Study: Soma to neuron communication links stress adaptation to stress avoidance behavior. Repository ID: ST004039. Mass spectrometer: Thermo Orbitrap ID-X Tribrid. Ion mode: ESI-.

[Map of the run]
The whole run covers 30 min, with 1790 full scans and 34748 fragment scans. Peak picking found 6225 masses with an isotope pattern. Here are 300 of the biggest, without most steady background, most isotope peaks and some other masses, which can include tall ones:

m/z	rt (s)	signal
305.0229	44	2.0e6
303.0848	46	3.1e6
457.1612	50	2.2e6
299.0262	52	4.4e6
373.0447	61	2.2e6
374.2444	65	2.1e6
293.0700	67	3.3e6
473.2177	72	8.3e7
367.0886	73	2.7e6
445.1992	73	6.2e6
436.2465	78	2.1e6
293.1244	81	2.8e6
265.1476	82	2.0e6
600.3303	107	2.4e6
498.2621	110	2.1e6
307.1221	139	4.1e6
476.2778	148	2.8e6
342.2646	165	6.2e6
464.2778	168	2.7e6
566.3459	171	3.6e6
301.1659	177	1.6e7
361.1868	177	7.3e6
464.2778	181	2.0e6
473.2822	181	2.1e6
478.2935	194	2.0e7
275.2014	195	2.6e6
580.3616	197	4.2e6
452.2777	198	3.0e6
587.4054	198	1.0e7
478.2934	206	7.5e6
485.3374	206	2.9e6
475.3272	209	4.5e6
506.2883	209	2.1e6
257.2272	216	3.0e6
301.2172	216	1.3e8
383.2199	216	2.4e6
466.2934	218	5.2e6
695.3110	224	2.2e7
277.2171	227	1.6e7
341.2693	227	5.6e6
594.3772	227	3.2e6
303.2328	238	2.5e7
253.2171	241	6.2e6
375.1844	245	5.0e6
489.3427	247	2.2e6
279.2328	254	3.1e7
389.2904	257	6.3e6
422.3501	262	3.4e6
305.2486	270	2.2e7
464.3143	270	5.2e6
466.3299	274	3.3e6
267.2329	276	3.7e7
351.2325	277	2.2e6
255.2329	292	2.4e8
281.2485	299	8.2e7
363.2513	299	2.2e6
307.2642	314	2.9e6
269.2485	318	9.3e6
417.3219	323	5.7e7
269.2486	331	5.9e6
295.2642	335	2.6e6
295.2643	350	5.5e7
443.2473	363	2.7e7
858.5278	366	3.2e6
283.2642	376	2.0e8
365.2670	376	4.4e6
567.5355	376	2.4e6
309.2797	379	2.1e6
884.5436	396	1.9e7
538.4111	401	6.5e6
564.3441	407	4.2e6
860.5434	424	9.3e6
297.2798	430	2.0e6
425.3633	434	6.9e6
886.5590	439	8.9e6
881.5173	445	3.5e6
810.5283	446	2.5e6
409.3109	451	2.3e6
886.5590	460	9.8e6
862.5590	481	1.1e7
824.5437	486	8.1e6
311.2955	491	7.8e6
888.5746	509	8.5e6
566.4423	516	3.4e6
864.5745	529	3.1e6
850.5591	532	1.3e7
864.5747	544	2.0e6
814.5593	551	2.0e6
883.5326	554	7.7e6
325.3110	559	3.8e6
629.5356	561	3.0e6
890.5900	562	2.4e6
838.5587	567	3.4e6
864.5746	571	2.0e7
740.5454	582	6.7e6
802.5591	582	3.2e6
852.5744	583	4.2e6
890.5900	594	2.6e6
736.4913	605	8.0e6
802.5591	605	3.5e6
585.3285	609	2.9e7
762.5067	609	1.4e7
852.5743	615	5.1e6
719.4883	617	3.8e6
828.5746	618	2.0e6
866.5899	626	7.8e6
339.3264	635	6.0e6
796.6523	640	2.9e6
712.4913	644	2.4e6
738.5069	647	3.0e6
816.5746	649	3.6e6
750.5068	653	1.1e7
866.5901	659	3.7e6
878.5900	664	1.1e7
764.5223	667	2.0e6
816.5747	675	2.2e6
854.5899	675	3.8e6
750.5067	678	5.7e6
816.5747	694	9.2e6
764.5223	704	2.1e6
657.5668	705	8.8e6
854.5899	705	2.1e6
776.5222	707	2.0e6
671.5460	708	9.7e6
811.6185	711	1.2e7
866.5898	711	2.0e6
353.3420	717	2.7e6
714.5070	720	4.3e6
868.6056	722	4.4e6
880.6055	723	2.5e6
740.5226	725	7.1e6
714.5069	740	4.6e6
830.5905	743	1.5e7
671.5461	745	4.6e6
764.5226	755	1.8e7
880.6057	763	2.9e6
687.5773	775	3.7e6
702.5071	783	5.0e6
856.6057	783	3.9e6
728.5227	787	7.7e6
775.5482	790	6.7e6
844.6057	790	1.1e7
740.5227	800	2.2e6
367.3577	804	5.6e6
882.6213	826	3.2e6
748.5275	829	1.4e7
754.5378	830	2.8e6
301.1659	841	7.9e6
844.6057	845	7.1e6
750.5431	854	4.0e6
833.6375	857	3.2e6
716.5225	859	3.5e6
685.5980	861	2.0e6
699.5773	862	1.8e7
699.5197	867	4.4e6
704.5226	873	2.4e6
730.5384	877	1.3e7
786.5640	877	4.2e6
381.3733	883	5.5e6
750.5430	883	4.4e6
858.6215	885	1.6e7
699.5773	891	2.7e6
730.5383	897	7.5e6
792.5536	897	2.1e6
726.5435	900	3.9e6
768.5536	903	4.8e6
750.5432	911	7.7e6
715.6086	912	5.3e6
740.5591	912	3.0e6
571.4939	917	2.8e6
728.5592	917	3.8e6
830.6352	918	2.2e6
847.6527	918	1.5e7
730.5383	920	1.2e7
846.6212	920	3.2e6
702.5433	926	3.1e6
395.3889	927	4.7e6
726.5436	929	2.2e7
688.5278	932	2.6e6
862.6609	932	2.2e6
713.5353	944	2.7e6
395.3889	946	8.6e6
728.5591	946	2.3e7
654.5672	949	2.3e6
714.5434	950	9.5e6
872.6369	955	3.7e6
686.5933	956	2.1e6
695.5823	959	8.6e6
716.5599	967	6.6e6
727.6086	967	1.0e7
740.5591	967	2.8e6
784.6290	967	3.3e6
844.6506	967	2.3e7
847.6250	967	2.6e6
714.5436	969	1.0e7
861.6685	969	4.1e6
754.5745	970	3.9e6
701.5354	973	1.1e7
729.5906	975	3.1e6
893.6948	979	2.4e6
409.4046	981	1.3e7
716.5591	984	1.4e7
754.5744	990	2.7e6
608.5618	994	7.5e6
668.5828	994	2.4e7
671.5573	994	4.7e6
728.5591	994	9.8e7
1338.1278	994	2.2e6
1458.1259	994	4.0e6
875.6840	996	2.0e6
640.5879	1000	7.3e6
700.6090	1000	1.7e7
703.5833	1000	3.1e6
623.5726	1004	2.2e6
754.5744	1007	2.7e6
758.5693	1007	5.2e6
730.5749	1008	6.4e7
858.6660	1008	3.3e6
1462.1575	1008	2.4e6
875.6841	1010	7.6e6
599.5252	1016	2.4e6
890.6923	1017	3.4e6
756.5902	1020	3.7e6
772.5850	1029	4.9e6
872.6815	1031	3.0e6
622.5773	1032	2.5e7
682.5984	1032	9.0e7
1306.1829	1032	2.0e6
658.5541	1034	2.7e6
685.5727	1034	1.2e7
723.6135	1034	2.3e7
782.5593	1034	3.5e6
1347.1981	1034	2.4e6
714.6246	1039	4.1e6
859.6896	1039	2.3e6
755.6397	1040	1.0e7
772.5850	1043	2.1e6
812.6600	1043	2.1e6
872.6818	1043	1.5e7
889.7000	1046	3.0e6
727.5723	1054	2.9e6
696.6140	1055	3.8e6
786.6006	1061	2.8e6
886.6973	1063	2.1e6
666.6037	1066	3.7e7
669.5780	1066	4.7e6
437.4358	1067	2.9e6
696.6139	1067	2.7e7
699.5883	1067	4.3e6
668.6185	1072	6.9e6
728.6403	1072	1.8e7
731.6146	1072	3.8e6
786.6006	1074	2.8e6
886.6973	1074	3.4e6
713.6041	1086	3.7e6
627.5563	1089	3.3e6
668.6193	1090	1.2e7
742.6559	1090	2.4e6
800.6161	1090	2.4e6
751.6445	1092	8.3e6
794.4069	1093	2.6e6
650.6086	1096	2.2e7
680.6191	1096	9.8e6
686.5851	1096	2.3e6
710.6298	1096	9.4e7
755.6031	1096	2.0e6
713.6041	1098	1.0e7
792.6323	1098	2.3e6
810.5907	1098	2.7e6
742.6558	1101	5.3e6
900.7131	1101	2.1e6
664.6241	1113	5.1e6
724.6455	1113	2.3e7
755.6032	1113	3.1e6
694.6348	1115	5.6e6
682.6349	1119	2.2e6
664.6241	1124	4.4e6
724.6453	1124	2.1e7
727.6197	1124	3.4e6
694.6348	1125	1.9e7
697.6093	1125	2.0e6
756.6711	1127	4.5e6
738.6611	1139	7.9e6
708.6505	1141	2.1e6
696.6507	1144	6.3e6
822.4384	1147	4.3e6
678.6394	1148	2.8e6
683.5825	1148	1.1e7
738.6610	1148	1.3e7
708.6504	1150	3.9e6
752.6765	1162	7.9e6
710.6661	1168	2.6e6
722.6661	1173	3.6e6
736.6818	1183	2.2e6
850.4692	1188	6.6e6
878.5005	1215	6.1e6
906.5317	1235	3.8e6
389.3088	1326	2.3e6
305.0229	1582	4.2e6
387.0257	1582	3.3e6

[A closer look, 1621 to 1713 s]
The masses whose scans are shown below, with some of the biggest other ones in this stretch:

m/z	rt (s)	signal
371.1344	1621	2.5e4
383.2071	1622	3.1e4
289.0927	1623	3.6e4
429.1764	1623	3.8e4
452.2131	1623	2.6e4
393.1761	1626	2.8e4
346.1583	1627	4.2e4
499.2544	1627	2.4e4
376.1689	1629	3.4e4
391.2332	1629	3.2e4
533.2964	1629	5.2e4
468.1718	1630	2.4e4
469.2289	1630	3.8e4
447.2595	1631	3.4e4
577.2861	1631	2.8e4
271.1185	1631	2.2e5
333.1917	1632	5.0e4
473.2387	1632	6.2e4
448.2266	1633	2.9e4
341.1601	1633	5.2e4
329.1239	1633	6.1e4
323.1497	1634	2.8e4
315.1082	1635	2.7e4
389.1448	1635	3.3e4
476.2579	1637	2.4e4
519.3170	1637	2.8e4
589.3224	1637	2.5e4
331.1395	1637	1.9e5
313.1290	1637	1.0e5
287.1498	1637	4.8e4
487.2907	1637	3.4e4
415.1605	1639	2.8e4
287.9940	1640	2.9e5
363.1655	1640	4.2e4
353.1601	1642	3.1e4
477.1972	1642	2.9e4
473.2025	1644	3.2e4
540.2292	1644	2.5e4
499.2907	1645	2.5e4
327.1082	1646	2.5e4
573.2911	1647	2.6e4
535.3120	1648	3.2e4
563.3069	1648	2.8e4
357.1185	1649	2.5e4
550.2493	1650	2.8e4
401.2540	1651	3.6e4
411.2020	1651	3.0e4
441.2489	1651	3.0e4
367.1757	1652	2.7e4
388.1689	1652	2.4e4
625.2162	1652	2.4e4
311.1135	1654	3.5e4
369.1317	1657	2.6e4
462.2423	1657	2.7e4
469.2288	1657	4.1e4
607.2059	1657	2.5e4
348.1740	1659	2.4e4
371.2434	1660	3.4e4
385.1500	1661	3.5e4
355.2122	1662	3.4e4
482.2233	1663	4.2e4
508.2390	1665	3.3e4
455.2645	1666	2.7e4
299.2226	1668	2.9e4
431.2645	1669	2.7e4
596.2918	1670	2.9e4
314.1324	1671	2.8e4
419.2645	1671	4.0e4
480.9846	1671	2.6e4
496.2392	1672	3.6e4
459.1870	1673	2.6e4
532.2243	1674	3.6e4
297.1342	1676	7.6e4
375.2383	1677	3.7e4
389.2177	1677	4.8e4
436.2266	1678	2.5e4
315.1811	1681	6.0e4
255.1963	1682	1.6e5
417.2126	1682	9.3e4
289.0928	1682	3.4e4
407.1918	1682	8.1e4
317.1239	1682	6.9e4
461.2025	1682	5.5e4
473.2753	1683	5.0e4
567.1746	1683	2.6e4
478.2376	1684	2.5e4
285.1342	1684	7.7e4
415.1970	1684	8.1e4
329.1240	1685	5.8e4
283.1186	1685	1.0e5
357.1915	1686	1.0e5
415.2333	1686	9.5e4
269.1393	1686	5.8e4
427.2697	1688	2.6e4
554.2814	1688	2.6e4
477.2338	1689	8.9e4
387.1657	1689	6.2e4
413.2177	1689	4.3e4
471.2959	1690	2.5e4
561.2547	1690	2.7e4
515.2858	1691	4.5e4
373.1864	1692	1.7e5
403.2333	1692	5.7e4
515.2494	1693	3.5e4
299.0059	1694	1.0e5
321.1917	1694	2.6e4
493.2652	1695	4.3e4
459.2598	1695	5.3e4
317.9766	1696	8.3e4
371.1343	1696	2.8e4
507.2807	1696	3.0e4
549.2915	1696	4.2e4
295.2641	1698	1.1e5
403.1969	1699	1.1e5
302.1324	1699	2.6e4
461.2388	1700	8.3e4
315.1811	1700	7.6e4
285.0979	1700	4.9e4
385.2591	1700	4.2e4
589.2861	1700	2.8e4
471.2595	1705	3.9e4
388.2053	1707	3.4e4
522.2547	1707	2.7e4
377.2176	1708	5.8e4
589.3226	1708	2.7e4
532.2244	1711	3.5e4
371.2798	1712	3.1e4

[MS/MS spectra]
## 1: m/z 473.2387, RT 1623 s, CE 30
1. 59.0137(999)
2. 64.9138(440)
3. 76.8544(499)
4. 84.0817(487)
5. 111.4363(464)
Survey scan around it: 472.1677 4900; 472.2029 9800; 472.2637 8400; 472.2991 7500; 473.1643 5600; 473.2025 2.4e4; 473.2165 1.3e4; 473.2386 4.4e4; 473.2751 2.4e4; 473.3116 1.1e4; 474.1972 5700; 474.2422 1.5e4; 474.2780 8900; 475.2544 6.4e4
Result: Ion formula probably C23H37O10-. A better scan would help confirm this. Much of the strong signal is not assigned to this ion. The spectrum may be mixed.

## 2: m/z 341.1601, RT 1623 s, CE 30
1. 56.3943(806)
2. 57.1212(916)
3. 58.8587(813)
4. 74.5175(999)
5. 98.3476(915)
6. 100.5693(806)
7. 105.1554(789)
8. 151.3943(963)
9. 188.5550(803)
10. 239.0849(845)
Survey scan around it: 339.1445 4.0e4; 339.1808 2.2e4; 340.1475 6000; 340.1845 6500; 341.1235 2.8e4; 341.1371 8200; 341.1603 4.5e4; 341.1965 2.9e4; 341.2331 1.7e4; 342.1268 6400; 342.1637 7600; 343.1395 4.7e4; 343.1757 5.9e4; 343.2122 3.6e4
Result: Ion formula probably C17H25O7-. A better scan would help confirm this. Much of the strong signal is not assigned to this ion. The spectrum may be mixed.

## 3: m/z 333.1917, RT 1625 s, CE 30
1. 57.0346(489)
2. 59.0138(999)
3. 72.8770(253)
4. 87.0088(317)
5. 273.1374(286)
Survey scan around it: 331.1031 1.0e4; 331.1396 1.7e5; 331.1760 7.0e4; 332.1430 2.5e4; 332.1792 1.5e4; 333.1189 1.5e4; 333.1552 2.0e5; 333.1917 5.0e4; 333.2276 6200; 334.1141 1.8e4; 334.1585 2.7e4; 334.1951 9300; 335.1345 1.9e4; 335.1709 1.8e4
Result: Ion formula probably C16H29O7-. A better scan would help confirm this. The spectrum may be mixed.
Annotated peaks: 87.0088 = C3H3O3-; 59.0138 = C2H3O2-; 57.0346 = C3H5O-

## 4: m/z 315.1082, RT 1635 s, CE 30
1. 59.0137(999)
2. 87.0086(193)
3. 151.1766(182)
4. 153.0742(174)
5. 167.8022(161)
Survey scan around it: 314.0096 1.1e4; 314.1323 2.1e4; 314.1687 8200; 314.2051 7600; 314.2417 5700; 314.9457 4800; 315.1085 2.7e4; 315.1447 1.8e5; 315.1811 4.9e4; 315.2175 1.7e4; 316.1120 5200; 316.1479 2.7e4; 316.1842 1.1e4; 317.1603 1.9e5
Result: Ion formula C14H19O8-; adduct and structure open.
Annotated peaks: 87.0086 = C3H3O3-; 59.0137 = C2H3O2-

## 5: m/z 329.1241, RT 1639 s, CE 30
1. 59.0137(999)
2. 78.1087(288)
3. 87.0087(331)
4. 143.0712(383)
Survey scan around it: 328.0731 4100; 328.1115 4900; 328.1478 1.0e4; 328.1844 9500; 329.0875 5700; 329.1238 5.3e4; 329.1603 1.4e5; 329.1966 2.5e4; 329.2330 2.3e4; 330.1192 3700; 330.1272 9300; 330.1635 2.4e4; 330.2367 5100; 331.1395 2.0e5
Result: Ion formula probably C15H21O8-. A better scan would help confirm this. The spectrum may be mixed.
Annotated peaks: 143.0712 = C7H11O3-; 87.0087 = C3H3O3-; 59.0137 = C2H3O2-

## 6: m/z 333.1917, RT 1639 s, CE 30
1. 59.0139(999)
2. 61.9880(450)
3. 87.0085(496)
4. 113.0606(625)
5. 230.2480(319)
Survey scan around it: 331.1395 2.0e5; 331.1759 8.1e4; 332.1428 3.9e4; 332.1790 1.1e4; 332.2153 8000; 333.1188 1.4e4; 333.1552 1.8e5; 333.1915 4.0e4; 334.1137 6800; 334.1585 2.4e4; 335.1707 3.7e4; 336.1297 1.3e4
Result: Ion formula probably C16H29O7-. A better scan would help confirm this. The spectrum may be mixed.
Annotated peaks: 113.0606 = C6H9O2-; 87.0085 = C3H3O3-; 59.0139 = C2H3O2-

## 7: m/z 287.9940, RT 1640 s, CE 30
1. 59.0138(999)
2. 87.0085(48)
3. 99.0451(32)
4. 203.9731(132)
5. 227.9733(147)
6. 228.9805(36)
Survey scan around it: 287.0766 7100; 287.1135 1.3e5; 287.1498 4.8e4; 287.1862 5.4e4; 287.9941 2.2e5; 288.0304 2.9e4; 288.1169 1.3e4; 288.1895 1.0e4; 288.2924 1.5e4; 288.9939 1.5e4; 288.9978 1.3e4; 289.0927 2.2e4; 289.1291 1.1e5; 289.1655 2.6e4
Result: Neutral losses: C2H4O2 to 227.9733. Candidate ion formulas, none certain: C8H8N3O5P2- 0.73; C6H11NO8PS- 0.24. The first would be C8H9N3O5P2 as [M-H]-. Assuming C8H8N3O5P2-: fragments: 227.9733 C6H4N3O3P2-, 203.9731 C4H4N3O3P2-, 59.0138 C2H3O2-.

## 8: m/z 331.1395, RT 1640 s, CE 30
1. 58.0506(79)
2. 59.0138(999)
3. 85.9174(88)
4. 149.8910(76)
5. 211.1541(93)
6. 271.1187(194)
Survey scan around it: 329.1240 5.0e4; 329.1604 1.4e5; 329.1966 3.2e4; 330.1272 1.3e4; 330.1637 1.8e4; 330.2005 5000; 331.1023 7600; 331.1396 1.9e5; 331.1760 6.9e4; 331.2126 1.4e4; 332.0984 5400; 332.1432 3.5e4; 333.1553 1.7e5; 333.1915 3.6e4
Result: Ion formula probably C15H23O8-.
Annotated peaks: 271.1187 = C13H19O6- (loss of C2H4O2); 59.0138 = C2H3O2-

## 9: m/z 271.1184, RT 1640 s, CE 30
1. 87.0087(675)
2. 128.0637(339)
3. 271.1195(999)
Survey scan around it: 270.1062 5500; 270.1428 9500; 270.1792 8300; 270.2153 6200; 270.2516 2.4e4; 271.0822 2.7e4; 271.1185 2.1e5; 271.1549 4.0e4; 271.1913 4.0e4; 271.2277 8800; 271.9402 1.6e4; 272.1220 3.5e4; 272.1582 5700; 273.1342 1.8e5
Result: Ion formula C13H19O6-; adduct and structure open. A better scan would help confirm this.
Annotated peaks: 271.1195 = C13H19O6- precursor; 128.0637 = C10H8-•; 87.0087 = C3H3O3-

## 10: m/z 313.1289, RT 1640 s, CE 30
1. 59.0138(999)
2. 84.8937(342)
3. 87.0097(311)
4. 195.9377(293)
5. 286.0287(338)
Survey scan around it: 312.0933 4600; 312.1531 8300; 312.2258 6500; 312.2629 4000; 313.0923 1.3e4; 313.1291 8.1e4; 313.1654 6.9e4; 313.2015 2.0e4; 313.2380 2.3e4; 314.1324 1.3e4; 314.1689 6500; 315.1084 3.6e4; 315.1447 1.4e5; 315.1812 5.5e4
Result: Ion formula probably C15H21O7-. The spectrum may be mixed.
Annotated peaks: 87.0097 = C3H3O3-; 59.0138 = C2H3O2-

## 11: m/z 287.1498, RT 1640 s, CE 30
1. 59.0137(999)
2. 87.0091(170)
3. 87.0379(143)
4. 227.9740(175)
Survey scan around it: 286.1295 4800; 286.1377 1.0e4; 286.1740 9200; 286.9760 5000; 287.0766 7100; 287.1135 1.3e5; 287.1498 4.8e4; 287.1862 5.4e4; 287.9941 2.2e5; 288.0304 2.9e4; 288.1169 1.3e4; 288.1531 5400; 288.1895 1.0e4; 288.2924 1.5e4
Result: Ion formula probably C14H23O6-. The spectrum may be mixed.
Annotated peaks: 87.0091 = C3H3O3-; 59.0137 = C2H3O2-

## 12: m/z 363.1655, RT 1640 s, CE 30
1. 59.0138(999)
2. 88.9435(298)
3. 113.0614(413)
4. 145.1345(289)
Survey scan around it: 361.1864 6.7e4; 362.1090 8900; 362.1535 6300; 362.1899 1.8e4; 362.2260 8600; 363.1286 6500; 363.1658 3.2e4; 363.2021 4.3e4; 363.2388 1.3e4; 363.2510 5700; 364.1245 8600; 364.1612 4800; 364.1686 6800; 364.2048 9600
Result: Ion formula probably C16H27O9-. The spectrum may be mixed.
Annotated peaks: 113.0614 = C6H9O2-; 59.0138 = C2H3O2-

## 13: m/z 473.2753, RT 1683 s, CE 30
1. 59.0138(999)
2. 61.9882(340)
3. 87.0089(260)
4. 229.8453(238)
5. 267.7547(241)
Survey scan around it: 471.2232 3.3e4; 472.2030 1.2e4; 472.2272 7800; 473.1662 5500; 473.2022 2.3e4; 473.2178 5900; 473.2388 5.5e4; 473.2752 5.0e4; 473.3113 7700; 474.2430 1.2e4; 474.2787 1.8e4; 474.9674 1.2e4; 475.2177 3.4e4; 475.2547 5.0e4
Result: Unknown. The spectrum may be mixed.

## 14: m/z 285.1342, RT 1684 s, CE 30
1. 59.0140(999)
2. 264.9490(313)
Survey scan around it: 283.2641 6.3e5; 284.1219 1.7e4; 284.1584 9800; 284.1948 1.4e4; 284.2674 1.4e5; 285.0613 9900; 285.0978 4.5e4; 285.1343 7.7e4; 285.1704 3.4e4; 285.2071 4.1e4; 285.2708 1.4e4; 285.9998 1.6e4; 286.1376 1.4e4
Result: Ion formula C14H21O6-; adduct and structure open. A better scan would help confirm this. The spectrum may be mixed.
Annotated peaks: 59.0140 = C2H3O2-

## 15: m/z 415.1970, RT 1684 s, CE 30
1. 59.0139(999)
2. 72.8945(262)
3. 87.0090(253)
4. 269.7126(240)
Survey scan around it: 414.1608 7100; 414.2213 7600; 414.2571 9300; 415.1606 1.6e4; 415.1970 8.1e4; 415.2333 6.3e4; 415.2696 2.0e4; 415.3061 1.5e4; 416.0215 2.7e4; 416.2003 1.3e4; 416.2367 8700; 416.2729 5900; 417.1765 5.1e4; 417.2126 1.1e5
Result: Ion formula probably C20H31O9-. A better scan would help confirm this. The spectrum may be mixed.
Annotated peaks: 87.0090 = C3H3O3-; 59.0139 = C2H3O2-

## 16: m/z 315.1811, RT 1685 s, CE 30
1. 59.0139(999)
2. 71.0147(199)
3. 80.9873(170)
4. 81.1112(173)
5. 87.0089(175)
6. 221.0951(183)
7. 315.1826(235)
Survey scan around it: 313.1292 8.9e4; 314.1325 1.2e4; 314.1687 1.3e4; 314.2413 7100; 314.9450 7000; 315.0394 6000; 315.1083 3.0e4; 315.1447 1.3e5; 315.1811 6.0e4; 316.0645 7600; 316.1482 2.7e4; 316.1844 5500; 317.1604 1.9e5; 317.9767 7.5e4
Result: Ion formula C16H27O6-; adduct and structure open. A better scan would help confirm this. The spectrum may be mixed.
Annotated peaks: 315.1826 = C16H27O6- precursor; 87.0089 = C3H3O3-; 71.0147 = C3H3O2-; 59.0139 = C2H3O2-

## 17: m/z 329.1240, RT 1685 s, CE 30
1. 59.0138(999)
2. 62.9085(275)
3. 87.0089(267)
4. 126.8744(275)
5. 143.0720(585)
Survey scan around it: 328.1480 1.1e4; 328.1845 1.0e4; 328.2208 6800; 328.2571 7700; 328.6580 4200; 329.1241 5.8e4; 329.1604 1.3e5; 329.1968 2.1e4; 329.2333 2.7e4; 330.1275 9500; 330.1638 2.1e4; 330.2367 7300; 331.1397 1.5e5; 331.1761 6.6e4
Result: Ion formula probably C15H21O8-. The spectrum may be mixed.
Annotated peaks: 143.0720 = C7H11O3-; 87.0089 = C3H3O3-; 59.0138 = C2H3O2-

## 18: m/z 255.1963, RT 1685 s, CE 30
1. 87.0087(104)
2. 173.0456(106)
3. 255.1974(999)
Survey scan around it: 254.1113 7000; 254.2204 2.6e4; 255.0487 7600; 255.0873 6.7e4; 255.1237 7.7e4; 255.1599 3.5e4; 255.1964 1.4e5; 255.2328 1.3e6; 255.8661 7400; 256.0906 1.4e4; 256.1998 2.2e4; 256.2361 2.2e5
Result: Ion formula probably C15H27O3-. The spectrum may be mixed.

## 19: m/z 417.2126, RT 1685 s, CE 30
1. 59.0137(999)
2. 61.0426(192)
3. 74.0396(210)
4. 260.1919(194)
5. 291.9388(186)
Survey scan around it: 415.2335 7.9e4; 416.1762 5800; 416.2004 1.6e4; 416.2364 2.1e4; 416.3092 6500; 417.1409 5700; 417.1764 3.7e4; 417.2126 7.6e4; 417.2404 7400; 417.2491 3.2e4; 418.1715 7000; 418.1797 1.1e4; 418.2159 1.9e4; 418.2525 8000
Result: Ion formula C20H33O9-; adduct and structure open. A better scan would help confirm this. The spectrum may be mixed.
Annotated peaks: 59.0137 = C2H3O2-

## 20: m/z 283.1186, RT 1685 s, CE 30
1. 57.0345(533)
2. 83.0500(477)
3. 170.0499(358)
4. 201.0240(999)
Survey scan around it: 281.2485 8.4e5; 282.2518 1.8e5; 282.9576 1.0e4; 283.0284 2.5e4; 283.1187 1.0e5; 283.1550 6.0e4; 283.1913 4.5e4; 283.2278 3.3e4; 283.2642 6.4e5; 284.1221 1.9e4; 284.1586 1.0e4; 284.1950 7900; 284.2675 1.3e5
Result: Ion formula probably C14H19O6-. A better scan would help confirm this. The spectrum may be mixed.

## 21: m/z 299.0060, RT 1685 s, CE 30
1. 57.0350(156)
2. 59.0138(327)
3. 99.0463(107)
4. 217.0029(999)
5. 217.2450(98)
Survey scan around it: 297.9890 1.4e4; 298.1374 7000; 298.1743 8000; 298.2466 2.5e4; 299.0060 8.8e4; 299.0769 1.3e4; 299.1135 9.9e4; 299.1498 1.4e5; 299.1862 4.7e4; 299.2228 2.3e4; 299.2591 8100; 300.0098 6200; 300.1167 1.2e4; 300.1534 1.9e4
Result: No confident match or formula. The spectrum may be mixed.

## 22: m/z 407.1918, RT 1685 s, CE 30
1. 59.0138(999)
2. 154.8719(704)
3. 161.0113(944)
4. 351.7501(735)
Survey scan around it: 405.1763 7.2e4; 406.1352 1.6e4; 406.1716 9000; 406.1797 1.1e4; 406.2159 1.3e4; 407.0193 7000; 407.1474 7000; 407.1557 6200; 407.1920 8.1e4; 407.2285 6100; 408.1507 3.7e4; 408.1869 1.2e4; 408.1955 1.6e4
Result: Ion formula probably C18H31O10-. A better scan would help confirm this. Much of the strong signal is not assigned to this ion.

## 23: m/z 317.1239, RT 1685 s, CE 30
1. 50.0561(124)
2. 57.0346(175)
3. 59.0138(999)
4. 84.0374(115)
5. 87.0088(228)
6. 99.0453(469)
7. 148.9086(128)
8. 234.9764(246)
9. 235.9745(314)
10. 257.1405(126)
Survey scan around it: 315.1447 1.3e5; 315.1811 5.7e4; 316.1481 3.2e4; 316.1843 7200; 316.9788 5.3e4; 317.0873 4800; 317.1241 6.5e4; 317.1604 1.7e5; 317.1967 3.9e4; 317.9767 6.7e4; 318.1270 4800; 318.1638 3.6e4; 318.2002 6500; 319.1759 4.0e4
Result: Ion formula probably C14H21O8-. This ion alone may not settle the call. The spectrum may be mixed.
Annotated peaks: 99.0453 = C5H7O2-; 87.0088 = C3H3O3-; 59.0138 = C2H3O2-; 57.0346 = C3H5O-

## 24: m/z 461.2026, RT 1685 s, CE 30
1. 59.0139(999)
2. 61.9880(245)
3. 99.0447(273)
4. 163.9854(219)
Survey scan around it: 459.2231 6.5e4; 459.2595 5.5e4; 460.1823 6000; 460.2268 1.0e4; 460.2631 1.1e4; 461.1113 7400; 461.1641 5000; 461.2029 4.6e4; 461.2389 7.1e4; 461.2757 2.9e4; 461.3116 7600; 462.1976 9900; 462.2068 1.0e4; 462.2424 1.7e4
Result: Ion formula probably C21H33O11-. The spectrum may be mixed.
Annotated peaks: 99.0447 = C5H7O2-; 59.0139 = C2H3O2-

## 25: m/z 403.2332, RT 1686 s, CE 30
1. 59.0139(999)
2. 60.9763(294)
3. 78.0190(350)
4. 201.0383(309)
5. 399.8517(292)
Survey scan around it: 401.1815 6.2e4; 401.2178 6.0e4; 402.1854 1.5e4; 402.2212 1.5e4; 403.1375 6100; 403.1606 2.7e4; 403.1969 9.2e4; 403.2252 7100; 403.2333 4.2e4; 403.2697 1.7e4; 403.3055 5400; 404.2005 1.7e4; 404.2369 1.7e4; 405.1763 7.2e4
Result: Ion formula probably C20H35O8-. Much of the strong signal is not assigned to this ion. The spectrum may be mixed.

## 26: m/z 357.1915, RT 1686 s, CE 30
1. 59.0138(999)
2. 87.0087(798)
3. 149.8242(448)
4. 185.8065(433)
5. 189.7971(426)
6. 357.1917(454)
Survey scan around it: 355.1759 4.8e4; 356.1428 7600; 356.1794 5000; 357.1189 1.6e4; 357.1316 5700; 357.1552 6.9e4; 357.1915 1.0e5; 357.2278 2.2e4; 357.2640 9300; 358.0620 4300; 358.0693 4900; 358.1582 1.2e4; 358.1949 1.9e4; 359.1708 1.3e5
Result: Ion formula probably C18H29O7-. The spectrum may be mixed.
Annotated peaks: 357.1917 = C18H29O7- precursor; 87.0087 = C3H3O3-; 59.0138 = C2H3O2-

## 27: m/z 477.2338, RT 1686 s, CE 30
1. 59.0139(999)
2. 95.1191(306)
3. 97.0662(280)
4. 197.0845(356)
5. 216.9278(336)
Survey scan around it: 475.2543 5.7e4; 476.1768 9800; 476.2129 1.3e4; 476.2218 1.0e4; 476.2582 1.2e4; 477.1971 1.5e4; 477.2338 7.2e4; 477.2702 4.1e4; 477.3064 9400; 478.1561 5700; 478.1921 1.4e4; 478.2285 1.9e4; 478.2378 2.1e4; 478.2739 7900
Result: Ion formula probably C22H37O11-. A better scan would help confirm this.
Annotated peaks: 97.0662 = C6H9O-; 59.0139 = C2H3O2-

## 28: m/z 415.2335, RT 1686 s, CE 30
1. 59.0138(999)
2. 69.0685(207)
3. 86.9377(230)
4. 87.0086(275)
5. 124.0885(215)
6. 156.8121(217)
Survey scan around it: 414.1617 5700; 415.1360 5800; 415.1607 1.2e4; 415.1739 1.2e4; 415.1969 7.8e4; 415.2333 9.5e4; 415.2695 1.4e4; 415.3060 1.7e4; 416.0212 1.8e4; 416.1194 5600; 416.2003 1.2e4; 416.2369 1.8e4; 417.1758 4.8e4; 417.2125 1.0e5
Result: Ion formula C21H35O8-; adduct and structure open. A better scan would help confirm this. The spectrum may be mixed.
Annotated peaks: 87.0086 = C3H3O3-; 59.0138 = C2H3O2-

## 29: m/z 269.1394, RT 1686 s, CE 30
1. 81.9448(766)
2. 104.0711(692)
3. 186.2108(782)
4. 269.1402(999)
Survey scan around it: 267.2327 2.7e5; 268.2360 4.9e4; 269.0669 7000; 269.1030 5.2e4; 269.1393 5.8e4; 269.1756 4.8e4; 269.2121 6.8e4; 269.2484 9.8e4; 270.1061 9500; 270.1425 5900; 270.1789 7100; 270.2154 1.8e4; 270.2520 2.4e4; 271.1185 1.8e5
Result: Ion formula probably C14H21O5-. A better scan would help confirm this. The spectrum may be mixed.

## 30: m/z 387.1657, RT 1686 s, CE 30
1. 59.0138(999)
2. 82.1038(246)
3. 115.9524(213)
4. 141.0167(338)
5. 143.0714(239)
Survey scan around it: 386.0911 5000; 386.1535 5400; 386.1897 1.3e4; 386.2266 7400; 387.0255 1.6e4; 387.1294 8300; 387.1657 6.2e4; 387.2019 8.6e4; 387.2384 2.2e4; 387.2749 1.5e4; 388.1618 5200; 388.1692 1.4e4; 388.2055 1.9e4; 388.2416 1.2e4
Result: Ion formula probably C18H27O9-. The spectrum may be mixed.
Annotated peaks: 143.0714 = C7H11O3-; 59.0138 = C2H3O2-

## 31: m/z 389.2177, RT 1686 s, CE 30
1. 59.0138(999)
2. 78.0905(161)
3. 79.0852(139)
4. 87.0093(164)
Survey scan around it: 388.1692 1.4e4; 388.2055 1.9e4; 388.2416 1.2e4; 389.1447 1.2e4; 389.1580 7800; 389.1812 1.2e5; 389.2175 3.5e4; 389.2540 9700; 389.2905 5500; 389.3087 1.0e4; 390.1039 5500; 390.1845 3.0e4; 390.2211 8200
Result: Ion formula probably C19H33O8-. The spectrum may be mixed.
Annotated peaks: 87.0093 = C3H3O3-; 59.0138 = C2H3O2-

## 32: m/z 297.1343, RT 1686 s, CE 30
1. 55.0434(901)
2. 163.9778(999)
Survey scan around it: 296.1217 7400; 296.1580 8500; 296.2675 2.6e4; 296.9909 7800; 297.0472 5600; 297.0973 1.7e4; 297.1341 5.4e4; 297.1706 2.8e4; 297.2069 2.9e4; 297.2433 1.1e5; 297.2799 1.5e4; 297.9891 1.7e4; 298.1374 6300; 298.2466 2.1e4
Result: Ion formula probably C15H21O6-. A better scan would help confirm this. The spectrum may be mixed.

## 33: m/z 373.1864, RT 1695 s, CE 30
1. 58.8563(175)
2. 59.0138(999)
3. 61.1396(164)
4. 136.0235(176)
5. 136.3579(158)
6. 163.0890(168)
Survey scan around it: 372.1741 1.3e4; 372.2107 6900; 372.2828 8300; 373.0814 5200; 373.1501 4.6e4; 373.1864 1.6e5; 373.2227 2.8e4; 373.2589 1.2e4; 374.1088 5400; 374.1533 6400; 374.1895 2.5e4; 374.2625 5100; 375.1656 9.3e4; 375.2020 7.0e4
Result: Ion formula probably C18H29O8-.
Annotated peaks: 59.0138 = C2H3O2-

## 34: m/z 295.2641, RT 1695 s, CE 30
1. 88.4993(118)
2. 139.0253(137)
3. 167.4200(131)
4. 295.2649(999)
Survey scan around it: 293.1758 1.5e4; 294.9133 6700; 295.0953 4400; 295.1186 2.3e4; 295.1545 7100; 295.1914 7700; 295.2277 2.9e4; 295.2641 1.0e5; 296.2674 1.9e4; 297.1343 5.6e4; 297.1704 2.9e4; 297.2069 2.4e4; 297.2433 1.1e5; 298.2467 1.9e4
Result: Ion formula probably C19H35O2-. A better scan would help confirm this.

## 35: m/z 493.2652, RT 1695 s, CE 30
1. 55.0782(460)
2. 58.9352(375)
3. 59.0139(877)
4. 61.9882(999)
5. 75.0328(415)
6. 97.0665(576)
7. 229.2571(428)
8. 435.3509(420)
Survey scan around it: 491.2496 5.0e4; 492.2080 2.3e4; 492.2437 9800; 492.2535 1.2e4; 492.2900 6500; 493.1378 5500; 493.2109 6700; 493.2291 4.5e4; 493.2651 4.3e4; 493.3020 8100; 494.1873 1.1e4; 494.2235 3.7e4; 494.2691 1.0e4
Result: Ion formula probably C23H41O11-. This ion alone may not settle the call. Much of the strong signal is not assigned to this ion. The spectrum may be mixed.

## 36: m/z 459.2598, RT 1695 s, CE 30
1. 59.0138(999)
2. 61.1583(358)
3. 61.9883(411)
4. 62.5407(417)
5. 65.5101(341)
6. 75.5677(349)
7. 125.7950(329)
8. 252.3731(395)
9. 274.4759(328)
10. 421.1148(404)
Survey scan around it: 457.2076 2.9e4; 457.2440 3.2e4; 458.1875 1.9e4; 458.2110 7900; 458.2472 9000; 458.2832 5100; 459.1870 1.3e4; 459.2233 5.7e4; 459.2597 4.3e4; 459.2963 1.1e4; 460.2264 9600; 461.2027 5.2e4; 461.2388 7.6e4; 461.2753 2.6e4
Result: Ion formula probably C23H39O9-. A better scan would help confirm this. Much of the strong signal is not assigned to this ion. The spectrum may be mixed.

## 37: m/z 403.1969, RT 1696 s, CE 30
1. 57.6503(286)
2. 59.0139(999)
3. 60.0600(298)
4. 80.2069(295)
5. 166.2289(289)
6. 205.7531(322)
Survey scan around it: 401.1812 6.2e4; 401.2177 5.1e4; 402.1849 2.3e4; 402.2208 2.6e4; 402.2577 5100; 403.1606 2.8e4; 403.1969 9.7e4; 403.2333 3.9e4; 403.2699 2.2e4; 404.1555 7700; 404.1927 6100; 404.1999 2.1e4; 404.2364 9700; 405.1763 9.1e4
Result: Ion formula probably C19H31O9-. A better scan would help confirm this. Much of the strong signal is not assigned to this ion.

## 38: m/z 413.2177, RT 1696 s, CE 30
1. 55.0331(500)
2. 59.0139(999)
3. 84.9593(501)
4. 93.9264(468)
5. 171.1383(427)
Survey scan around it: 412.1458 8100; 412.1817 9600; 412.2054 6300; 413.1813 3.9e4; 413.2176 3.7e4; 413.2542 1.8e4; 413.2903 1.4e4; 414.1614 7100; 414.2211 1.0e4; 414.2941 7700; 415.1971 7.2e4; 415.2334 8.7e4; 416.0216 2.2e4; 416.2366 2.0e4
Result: Ion formula probably C21H33O8-. A better scan would help confirm this. Much of the strong signal is not assigned to this ion. The spectrum may be mixed.

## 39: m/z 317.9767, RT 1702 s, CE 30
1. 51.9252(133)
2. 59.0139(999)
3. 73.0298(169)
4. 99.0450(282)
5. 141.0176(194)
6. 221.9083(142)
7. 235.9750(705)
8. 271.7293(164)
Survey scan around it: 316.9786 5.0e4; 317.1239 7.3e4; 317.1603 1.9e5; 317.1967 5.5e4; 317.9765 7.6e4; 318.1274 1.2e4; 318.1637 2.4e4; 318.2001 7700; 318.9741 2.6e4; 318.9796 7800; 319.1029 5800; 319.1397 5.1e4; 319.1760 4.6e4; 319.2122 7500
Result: Reads as salt cluster ion (C6H11NO8PNaK-). A better scan would help confirm this. The spectrum may be mixed.

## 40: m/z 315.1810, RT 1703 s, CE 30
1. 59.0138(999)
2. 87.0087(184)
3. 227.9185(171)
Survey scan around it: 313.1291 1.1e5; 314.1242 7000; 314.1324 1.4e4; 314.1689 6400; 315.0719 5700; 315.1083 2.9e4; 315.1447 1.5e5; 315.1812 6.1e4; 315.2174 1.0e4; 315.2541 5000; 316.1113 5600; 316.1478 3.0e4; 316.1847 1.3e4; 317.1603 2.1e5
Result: Ion formula C16H27O6-; adduct and structure open.
Annotated peaks: 87.0087 = C3H3O3-; 59.0138 = C2H3O2-

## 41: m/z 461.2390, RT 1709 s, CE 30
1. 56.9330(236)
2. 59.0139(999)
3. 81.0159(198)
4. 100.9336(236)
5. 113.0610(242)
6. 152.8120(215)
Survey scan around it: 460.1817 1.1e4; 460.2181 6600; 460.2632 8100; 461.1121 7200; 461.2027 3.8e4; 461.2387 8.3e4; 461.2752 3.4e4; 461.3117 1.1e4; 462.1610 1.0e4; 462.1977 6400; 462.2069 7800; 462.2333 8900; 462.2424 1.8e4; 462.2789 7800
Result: Ion formula C22H37O10-; adduct and structure open. A better scan would help confirm this. The spectrum may be mixed.
Annotated peaks: 113.0610 = C6H9O2-; 59.0139 = C2H3O2-

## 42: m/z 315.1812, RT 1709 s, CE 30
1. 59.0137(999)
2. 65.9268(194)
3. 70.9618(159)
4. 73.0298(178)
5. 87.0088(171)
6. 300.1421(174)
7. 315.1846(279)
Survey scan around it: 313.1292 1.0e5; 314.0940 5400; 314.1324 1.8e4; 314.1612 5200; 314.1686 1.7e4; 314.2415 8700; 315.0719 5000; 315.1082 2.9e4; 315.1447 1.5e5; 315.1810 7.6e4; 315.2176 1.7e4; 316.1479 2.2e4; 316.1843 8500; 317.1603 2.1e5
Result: Ion formula C16H27O6-; adduct and structure open.
Annotated peaks: 315.1846 = C16H27O6- precursor; 87.0088 = C3H3O3-; 73.0298 = C3H5O2-; 59.0137 = C2H3O2-

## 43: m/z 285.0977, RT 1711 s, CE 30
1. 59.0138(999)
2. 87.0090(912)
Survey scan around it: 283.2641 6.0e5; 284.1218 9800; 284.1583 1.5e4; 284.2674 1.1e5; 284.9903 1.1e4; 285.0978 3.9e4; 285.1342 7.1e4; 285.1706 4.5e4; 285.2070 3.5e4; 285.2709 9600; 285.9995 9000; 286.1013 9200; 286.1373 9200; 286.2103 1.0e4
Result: Ion formula C13H17O7-; adduct and structure open.
Annotated peaks: 87.0090 = C3H3O3-; 59.0138 = C2H3O2-

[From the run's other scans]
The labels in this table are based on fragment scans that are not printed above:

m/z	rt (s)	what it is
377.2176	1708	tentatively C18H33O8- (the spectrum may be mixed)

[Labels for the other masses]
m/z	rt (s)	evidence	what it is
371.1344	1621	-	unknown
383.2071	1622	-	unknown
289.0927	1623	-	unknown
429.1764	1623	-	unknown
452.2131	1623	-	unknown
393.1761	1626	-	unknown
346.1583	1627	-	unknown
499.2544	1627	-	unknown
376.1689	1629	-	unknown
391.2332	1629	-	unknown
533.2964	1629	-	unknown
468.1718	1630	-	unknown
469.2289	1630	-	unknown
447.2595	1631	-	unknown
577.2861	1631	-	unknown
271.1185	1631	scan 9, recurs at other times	probably C13H19O6- (perhaps background, or a peak's tail)
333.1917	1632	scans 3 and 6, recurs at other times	tentatively C16H29O7- (the spectrum may be mixed) (perhaps background, or a peak's tail)
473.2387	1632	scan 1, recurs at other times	tentatively C23H37O10- (the spectrum may be mixed) (perhaps background, or a peak's tail)
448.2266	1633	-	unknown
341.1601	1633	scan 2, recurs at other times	tentatively C17H25O7- (the spectrum may be mixed) (perhaps background, or a peak's tail)
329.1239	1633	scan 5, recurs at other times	tentatively C15H21O8- (the spectrum may be mixed) (perhaps background, or a peak's tail)
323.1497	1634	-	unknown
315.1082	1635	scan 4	C14H19O8-
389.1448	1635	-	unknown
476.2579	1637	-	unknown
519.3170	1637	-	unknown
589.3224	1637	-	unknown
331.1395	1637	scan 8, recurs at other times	tentatively C15H23O8- (perhaps background, or a peak's tail)
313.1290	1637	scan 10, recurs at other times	tentatively C15H21O7- (the spectrum may be mixed) (perhaps background, or a peak's tail)
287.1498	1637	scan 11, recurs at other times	tentatively C14H23O6- (the spectrum may be mixed) (perhaps background, or a peak's tail)
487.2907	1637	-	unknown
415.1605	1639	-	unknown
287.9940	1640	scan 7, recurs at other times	unknown (perhaps background, or a peak's tail)
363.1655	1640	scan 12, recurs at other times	tentatively C16H27O9- (the spectrum may be mixed) (perhaps background, or a peak's tail)
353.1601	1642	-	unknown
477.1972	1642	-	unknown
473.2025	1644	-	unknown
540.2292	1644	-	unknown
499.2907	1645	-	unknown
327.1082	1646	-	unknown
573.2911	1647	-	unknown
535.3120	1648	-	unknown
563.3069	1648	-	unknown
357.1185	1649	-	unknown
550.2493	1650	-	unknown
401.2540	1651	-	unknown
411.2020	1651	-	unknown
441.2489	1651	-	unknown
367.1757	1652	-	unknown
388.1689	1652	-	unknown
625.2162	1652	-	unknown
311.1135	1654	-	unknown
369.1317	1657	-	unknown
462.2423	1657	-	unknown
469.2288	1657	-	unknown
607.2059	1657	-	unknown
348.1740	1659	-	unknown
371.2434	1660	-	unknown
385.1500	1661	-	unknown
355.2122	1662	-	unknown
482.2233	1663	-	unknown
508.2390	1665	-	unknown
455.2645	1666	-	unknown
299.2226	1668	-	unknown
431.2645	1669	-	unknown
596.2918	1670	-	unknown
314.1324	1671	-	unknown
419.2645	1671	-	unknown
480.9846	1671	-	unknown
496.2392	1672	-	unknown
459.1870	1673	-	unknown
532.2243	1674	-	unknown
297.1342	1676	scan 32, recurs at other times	tentatively C15H21O6- (the spectrum may be mixed) (perhaps background, or a peak's tail)
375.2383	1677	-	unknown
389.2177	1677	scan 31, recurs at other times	tentatively C19H33O8- (the spectrum may be mixed) (perhaps background, or a peak's tail)
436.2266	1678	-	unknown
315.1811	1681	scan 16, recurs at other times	probably C16H27O6- (the spectrum may be mixed) (perhaps background, or a peak's tail)
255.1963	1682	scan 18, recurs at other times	tentatively C15H27O3- (the spectrum may be mixed) (perhaps background, or a peak's tail)
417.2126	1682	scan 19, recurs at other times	probably C20H33O9- (the spectrum may be mixed) (perhaps background, or a peak's tail)
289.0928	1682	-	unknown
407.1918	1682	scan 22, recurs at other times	tentatively C18H31O10- (the spectrum may be mixed) (perhaps background, or a peak's tail)
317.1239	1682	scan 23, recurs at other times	tentatively C14H21O8- (the spectrum may be mixed) (perhaps background, or a peak's tail)
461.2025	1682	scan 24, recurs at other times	tentatively C21H33O11- (the spectrum may be mixed) (perhaps background, or a peak's tail)
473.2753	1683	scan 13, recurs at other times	unknown (perhaps background, or a peak's tail)
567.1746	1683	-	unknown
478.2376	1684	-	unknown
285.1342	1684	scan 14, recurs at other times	probably C14H21O6- (the spectrum may be mixed) (perhaps background, or a peak's tail)
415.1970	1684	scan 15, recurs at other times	tentatively C20H31O9- (the spectrum may be mixed) (perhaps background, or a peak's tail)
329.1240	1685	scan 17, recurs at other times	tentatively C15H21O8- (the spectrum may be mixed) (perhaps background, or a peak's tail)
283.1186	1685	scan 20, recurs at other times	tentatively C14H19O6- (the spectrum may be mixed) (perhaps background, or a peak's tail)
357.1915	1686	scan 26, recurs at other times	tentatively C18H29O7- (the spectrum may be mixed) (perhaps background, or a peak's tail)
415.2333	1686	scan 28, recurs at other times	probably C21H35O8- (the spectrum may be mixed) (perhaps background, or a peak's tail)
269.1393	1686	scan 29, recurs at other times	tentatively C14H21O5- (the spectrum may be mixed) (perhaps background, or a peak's tail)
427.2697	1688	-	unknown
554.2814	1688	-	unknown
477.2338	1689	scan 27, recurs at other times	tentatively C22H37O11- (perhaps background, or a peak's tail)
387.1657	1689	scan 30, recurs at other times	tentatively C18H27O9- (the spectrum may be mixed) (perhaps background, or a peak's tail)
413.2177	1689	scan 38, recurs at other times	tentatively C21H33O8- (the spectrum may be mixed) (perhaps background, or a peak's tail)
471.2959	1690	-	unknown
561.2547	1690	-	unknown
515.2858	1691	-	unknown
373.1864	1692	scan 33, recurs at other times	tentatively C18H29O8- (perhaps background, or a peak's tail)
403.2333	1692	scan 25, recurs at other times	tentatively C20H35O8- (the spectrum may be mixed) (perhaps background, or a peak's tail)
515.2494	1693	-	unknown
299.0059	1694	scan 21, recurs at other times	unknown (perhaps background, or a peak's tail)
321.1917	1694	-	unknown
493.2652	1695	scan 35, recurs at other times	tentatively C23H41O11- (the spectrum may be mixed) (perhaps background, or a peak's tail)
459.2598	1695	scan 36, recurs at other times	tentatively C23H39O9- (the spectrum may be mixed) (perhaps background, or a peak's tail)
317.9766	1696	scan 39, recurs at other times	probably a salt cluster ion (perhaps background, or a peak's tail)
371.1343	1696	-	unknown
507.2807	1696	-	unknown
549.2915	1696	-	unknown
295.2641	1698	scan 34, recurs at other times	tentatively C19H35O2- (perhaps background, or a peak's tail)
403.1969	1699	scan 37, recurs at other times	tentatively C19H31O9- (the spectrum may be mixed) (perhaps background, or a peak's tail)
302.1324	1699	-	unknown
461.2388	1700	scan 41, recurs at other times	probably C22H37O10- (the spectrum may be mixed) (perhaps background, or a peak's tail)
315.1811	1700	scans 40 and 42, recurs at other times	C16H27O6- (perhaps background, or a peak's tail)
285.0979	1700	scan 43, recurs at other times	C13H17O7- (perhaps background, or a peak's tail)
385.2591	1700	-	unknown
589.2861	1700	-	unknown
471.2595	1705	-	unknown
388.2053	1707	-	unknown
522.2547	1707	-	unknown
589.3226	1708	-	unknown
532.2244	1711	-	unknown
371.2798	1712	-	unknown